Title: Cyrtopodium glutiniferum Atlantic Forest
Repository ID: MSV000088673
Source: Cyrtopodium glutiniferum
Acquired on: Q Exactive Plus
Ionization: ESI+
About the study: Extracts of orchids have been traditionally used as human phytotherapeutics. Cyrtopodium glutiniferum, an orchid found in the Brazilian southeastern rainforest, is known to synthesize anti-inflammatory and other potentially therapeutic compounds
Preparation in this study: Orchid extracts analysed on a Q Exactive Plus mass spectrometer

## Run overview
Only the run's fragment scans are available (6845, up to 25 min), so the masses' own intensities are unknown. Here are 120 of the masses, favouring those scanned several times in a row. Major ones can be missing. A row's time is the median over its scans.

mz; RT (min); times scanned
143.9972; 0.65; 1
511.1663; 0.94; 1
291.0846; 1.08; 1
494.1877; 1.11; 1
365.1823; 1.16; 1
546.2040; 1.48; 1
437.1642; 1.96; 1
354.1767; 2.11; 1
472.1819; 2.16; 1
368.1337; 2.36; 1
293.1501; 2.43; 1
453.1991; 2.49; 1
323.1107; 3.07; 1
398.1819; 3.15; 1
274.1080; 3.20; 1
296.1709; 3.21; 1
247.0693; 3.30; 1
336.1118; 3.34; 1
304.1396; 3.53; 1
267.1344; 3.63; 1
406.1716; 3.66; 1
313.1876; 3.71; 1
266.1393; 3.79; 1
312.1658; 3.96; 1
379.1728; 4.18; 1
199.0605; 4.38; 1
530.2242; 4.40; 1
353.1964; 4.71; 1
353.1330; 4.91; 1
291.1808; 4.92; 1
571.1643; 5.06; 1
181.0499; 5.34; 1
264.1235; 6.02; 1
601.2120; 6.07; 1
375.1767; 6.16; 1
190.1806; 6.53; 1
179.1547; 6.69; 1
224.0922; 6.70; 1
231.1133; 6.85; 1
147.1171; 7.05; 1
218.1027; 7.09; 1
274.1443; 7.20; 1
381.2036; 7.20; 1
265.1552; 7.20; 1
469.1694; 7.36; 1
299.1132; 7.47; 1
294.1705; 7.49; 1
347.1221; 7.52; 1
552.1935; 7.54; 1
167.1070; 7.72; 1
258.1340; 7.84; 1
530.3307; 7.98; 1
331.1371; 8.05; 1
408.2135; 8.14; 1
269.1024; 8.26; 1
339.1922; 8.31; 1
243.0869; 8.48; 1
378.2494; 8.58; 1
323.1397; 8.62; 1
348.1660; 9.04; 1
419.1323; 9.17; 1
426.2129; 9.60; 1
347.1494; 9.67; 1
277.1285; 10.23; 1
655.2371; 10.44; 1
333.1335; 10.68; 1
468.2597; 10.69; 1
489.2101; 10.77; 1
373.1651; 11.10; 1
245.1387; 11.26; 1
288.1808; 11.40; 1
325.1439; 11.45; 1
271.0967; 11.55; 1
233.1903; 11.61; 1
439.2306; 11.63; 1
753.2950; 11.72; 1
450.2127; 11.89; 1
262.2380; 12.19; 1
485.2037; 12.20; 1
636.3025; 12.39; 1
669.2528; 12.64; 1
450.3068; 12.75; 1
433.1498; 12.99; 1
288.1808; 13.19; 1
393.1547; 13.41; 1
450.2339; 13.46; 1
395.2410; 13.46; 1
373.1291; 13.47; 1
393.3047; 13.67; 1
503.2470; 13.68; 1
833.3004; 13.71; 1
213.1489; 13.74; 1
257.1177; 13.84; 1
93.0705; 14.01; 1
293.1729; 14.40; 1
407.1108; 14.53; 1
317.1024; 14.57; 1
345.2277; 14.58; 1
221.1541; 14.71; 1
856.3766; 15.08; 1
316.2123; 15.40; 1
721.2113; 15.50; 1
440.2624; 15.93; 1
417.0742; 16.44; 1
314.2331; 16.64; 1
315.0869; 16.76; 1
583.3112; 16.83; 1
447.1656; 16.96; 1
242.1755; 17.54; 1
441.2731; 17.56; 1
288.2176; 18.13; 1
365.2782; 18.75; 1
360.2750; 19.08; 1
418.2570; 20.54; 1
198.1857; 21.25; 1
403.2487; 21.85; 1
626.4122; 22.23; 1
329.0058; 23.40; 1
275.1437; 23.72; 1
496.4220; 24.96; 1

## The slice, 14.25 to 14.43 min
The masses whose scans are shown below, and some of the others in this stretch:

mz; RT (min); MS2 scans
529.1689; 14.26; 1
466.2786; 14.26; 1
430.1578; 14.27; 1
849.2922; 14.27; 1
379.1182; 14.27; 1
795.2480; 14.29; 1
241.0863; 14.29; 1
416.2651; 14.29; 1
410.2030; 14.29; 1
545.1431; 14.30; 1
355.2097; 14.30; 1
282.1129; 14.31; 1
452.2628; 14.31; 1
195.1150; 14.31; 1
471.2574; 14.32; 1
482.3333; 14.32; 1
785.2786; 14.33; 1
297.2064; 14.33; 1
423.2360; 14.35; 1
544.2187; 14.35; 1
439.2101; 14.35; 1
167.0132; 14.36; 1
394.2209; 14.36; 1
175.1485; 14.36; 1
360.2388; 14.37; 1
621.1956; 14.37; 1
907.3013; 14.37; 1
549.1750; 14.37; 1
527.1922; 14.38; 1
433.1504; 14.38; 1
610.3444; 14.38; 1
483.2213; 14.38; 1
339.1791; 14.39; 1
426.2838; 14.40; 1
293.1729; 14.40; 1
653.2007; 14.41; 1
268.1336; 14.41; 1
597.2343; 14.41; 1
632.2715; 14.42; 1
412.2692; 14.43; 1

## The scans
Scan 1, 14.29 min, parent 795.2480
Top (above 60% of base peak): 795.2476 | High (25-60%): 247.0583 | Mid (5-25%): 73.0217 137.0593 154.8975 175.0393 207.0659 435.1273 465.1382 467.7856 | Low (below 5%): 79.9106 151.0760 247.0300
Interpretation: Ion C38H44NaO17+, likely [M+Na]+ of C38H44O17; structure open. A better scan would help confirm this. Confidence 0.87.

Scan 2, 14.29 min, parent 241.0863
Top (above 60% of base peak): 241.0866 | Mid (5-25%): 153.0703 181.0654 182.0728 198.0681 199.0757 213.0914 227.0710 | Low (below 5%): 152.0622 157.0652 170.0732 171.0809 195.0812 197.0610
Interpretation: The ion is C15H13O3+. Confidence 1.00.
Candidates for C15H14O4 [M+H-H2O]+, with the chance of each:
  Isorhapontigenin, COc1cc(C=Cc2cc(O)cc(O)c2)ccc1O (29%)
  Rhapontigenin, COc1ccc(C=Cc2cc(O)cc(O)c2)cc1O (11%)
  COC1=CC(=O)CC12CCc1cccc(O)c1C2=O (7%)
  COC1=CC(=O)CC2C=Cc3cccc(O)c3C12O (4%)
  Plicatol C, COc1cc(O)cc2c1-c1c(O)cccc1C(O)C2 (3%)
  something else (46%)

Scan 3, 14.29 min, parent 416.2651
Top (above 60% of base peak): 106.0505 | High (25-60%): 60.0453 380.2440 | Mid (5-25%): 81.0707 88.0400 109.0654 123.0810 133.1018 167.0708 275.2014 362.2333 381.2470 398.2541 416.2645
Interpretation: Neutral losses: 2 H2O to 380.2440. Fragments: 106.0505 C3H8NO3+, 60.0453 C2H6NO+. Ion C21H38NO7+, likely [M+H]+ of C21H37NO7; structure open. Confidence 0.88.

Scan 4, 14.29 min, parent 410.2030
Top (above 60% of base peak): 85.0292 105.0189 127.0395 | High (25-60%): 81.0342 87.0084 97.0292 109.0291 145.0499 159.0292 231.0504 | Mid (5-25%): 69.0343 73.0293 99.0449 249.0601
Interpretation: Ion C17H32NO10+, likely [M+NH4]+ of C17H28O10; structure open. Confidence 0.90.
Candidates for C17H28O10 [M+NH4]+, with the chance of each:
  CCCCCCCC(=O)OC1OC(COC(=O)CC(=O)O)C(O)C(O)C1O (in silico) (19%)
  something else (81%)

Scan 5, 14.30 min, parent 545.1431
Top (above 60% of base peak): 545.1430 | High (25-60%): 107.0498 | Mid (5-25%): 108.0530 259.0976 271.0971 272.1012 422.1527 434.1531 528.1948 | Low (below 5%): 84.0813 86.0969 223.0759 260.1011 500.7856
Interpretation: Tentative composition C25H30KO11+. Another ion of the same compound would help confirm this. Confidence 0.71.

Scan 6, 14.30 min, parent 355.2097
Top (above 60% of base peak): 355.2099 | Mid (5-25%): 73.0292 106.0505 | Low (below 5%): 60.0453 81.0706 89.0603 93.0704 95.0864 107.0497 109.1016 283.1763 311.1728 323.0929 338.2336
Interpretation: Tentative composition C17H32NaO6+. Confidence 0.65.

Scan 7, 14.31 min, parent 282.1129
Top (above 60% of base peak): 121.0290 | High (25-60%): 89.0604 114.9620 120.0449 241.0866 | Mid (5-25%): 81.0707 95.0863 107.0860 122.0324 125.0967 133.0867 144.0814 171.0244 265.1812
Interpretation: Assigned product ions: 241.0866 C15H13O3+, 121.0290 C7H5O2+, 120.0449 C7H6NO+, 95.0863 C7H11+. The ion is C17H16NO3+. Confidence 0.95.

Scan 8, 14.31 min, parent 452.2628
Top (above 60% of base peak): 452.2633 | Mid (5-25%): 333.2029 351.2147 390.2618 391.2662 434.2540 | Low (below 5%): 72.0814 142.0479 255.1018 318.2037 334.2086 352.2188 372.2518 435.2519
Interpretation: Neutral losses: H2O to 434.2540. The ion is C22H39NNaO7+. Another ion of the same compound would help confirm this.

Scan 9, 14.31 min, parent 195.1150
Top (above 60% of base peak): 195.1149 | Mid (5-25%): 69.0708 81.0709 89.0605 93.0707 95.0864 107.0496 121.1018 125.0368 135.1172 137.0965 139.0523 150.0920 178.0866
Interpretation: Neutral losses: C4H8 to 139.0523. Tentative composition C8H20O3P+. This spectrum alone may not be enough to confirm it.

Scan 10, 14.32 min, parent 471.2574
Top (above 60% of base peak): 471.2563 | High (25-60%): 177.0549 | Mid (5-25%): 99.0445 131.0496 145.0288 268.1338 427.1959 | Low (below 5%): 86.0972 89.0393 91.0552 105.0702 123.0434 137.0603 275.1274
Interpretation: Low-mass fragments fit 105.0702 C8H9+, 99.0445 C5H7O2+, 89.0393 C7H5+, 86.0972 C5H12N+.

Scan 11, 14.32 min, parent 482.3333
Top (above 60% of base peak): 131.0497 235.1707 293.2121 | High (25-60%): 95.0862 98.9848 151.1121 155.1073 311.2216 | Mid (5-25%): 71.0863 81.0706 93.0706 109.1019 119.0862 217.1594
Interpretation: Tentative composition C23H48NO9+. This spectrum alone may not be enough to confirm it. Confidence 0.58.

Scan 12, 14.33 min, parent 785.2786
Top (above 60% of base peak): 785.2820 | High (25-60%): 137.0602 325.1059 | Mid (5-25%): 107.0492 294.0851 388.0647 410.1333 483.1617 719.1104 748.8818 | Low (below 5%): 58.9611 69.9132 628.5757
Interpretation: Assigned product ions: 325.1059 C17H18NaO5+, 137.0602 C8H9O2+, 107.0492 C7H7O+. Ion C41H46NaO14+, likely [M+Na]+ of C41H46O14; structure open. Confidence 0.72.

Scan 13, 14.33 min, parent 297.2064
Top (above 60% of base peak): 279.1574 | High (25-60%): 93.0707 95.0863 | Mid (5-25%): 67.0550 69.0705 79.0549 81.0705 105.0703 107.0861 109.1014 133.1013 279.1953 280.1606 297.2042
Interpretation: Low-mass fragments fit 107.0861 C8H11+, 105.0703 C8H9+, 95.0863 C7H11+, 93.0707 C7H9+, 81.0705 C6H9+.

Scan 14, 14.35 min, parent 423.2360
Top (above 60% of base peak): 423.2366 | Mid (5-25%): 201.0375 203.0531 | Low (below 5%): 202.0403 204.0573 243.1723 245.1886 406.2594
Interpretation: Ion C21H36NaO7+, likely [M+Na]+ of C21H36O7; structure open. Confidence 0.99.

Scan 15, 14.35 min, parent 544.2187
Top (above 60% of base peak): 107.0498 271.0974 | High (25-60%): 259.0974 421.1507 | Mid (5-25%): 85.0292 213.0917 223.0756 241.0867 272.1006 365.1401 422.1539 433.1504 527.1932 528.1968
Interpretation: Fragments: 527.1932 C28H31O10+, 433.1504 C22H25O9+, 421.1507 C21H25O9+, 271.0974 C16H15O4+, 259.0974 C15H15O4+, 107.0498 C7H7O+. Ion C28H34NO10+, likely [M+NH4]+ of C28H30O10; structure open. Confidence 1.00.

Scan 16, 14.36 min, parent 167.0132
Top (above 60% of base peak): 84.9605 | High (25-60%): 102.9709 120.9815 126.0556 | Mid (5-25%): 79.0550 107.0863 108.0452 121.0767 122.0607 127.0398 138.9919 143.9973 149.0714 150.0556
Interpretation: Likely calcium adduct ion: CaC5H7N2O2+. Confidence 0.65.

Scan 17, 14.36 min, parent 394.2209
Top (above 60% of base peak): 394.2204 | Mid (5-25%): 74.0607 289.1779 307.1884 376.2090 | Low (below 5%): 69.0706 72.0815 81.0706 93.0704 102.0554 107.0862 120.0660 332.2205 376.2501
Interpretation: Ion C19H33NNaO6+, likely [M+Na]+ of C19H33NO6; structure open. Confidence 0.95.

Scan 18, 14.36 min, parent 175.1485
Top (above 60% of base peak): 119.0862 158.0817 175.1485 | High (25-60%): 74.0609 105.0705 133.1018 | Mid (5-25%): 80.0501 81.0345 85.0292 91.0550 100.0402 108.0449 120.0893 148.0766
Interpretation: Neutral losses: C3H6 to 133.1018, C4H8 to 119.0862. Fragment formulas: 133.1018 C10H13+, 119.0862 C9H11+, 105.0705 C8H9+, 91.0550 C7H7+. The ion is C13H19+.

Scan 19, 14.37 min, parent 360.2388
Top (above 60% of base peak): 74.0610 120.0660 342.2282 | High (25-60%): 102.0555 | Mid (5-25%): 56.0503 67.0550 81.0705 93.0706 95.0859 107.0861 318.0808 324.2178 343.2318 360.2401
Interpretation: Ion C18H34NO6+, likely [M+H]+ of C18H33NO6; structure open. Confidence 0.92.

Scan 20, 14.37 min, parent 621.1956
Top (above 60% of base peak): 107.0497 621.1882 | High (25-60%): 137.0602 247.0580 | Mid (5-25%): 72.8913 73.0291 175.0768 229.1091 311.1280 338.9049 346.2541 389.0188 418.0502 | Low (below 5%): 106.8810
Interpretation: Low-mass fragments fit 107.0497 C7H7O+, 73.0291 C3H5O2+.

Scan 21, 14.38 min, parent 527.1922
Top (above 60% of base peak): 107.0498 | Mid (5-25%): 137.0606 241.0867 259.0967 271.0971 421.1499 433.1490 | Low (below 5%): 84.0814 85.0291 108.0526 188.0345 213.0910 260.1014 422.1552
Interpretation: Elutes with scan 15, and together they fit one molecule, C28H30O10, as [M+NH4]+ there and [M+H]+ here. That would make the ion C28H31O10+.

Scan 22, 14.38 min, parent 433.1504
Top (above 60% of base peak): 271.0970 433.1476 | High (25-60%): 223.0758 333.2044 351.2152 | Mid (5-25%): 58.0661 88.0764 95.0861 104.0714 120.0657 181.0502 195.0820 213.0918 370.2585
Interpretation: Neutral losses: C6H10O5 to 271.0970. Low-mass fragments fit 120.0657 C4H10NO3+, 104.0714 C4H10NO2+, 95.0861 C7H11+, 88.0764 C4H10NO+.

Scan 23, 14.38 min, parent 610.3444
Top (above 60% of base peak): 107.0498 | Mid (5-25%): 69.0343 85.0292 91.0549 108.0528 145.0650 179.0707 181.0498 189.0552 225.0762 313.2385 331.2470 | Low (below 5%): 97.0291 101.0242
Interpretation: Low-mass fragments fit 107.0498 C7H7O+, 91.0549 C7H7+, 85.0292 C4H5O2+, 69.0343 C4H5O+.

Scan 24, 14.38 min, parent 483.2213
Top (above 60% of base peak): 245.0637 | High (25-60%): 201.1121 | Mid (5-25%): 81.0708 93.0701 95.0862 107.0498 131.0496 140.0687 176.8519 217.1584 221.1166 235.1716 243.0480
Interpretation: Low-mass fragments fit 107.0498 C7H7O+, 95.0862 C7H11+, 93.0701 C7H9+, 81.0708 C6H9+.

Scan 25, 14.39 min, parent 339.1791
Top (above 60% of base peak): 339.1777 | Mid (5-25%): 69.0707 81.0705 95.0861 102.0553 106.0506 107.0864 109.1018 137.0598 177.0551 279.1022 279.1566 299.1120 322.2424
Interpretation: Low-mass fragments fit 109.1018 C8H13+, 106.0506 C3H8NO3+, 102.0553 C4H8NO2+, 95.0861 C7H11+, 81.0705 C6H9+.

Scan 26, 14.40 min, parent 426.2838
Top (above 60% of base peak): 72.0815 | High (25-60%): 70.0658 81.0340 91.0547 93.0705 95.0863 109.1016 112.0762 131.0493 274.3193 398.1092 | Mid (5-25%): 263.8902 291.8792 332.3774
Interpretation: Low-mass fragments fit 112.0762 C6H10NO+, 95.0863 C7H11+, 91.0547 C7H7+, 81.0340 C5H5O+, 72.0815 C4H10N+.

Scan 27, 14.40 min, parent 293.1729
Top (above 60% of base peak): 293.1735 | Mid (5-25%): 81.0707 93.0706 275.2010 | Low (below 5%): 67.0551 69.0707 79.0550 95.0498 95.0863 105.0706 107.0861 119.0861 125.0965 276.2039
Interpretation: Ion C15H26NaO4+, likely [M+Na]+ of C15H26O4; structure open. Confidence 0.74.

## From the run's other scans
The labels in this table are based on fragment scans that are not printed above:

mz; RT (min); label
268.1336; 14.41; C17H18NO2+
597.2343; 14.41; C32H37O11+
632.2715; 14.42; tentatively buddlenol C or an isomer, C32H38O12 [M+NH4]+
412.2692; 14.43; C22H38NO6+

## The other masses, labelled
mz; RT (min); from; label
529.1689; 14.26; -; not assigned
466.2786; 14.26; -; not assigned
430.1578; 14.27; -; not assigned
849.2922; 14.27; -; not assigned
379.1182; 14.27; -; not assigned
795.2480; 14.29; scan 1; probably C38H44O17 [M+Na]+
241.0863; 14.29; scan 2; C15H13O3+
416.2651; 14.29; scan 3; probably C21H37NO7 [M+H]+
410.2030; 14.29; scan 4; probably C17H28O10 [M+NH4]+
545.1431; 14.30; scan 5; tentatively C25H30KO11+
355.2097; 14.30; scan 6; tentatively C17H32NaO6+
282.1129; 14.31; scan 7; C17H16NO3+
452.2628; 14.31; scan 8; probably C22H39NNaO7+
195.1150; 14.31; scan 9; tentatively C8H20O3P+
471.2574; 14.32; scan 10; not assigned
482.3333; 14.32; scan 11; tentatively C23H48NO9+
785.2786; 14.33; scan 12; probably C41H46O14 [M+Na]+
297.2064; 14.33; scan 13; not assigned
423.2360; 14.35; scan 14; probably C21H36O7 [M+Na]+
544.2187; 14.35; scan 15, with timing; probably [M+NH4]+ of the molecule that gives 527.1922 (C28H30O10)
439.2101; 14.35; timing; probably [M+K]+ of the molecule that gives 423.2360 (C21H36O7)
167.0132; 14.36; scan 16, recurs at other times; probably a calcium adduct ion (perhaps background, or a peak's tail)
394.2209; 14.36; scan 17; probably C19H33NO6 [M+Na]+
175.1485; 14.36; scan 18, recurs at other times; probably C13H19+ (perhaps background, or a peak's tail)
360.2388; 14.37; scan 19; probably C18H33NO6 [M+H]+
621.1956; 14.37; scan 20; not assigned
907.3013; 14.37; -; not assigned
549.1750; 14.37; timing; probably [M+Na]+ of the molecule that gives 527.1922 (C28H30O10)
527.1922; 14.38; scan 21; probably C28H30O10 [M+H]+
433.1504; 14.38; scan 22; not assigned
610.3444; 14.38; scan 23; not assigned
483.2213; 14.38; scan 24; not assigned
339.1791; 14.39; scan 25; not assigned
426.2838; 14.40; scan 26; not assigned
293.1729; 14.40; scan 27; probably C15H26O4 [M+Na]+
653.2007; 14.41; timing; probably [M+K]+ of the molecule that gives 632.2715 (tentatively buddlenol C or an isomer)

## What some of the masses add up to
- At 14.35 min, 2 masses probably come from one molecule, C21H36O7: 423.2360 [M+Na]+ and 439.2101 [M+K]+.
- At 14.38 min, 3 masses probably come from one molecule, C28H30O10: 527.1922 [M+H]+, 549.1750 [M+Na]+ and 544.2187 [M+NH4]+.
- At 14.42 min, 2 masses probably come from one molecule, tentatively buddlenol C or an isomer (C32H38O12): 632.2715 [M+NH4]+ and 653.2007 [M+K]+.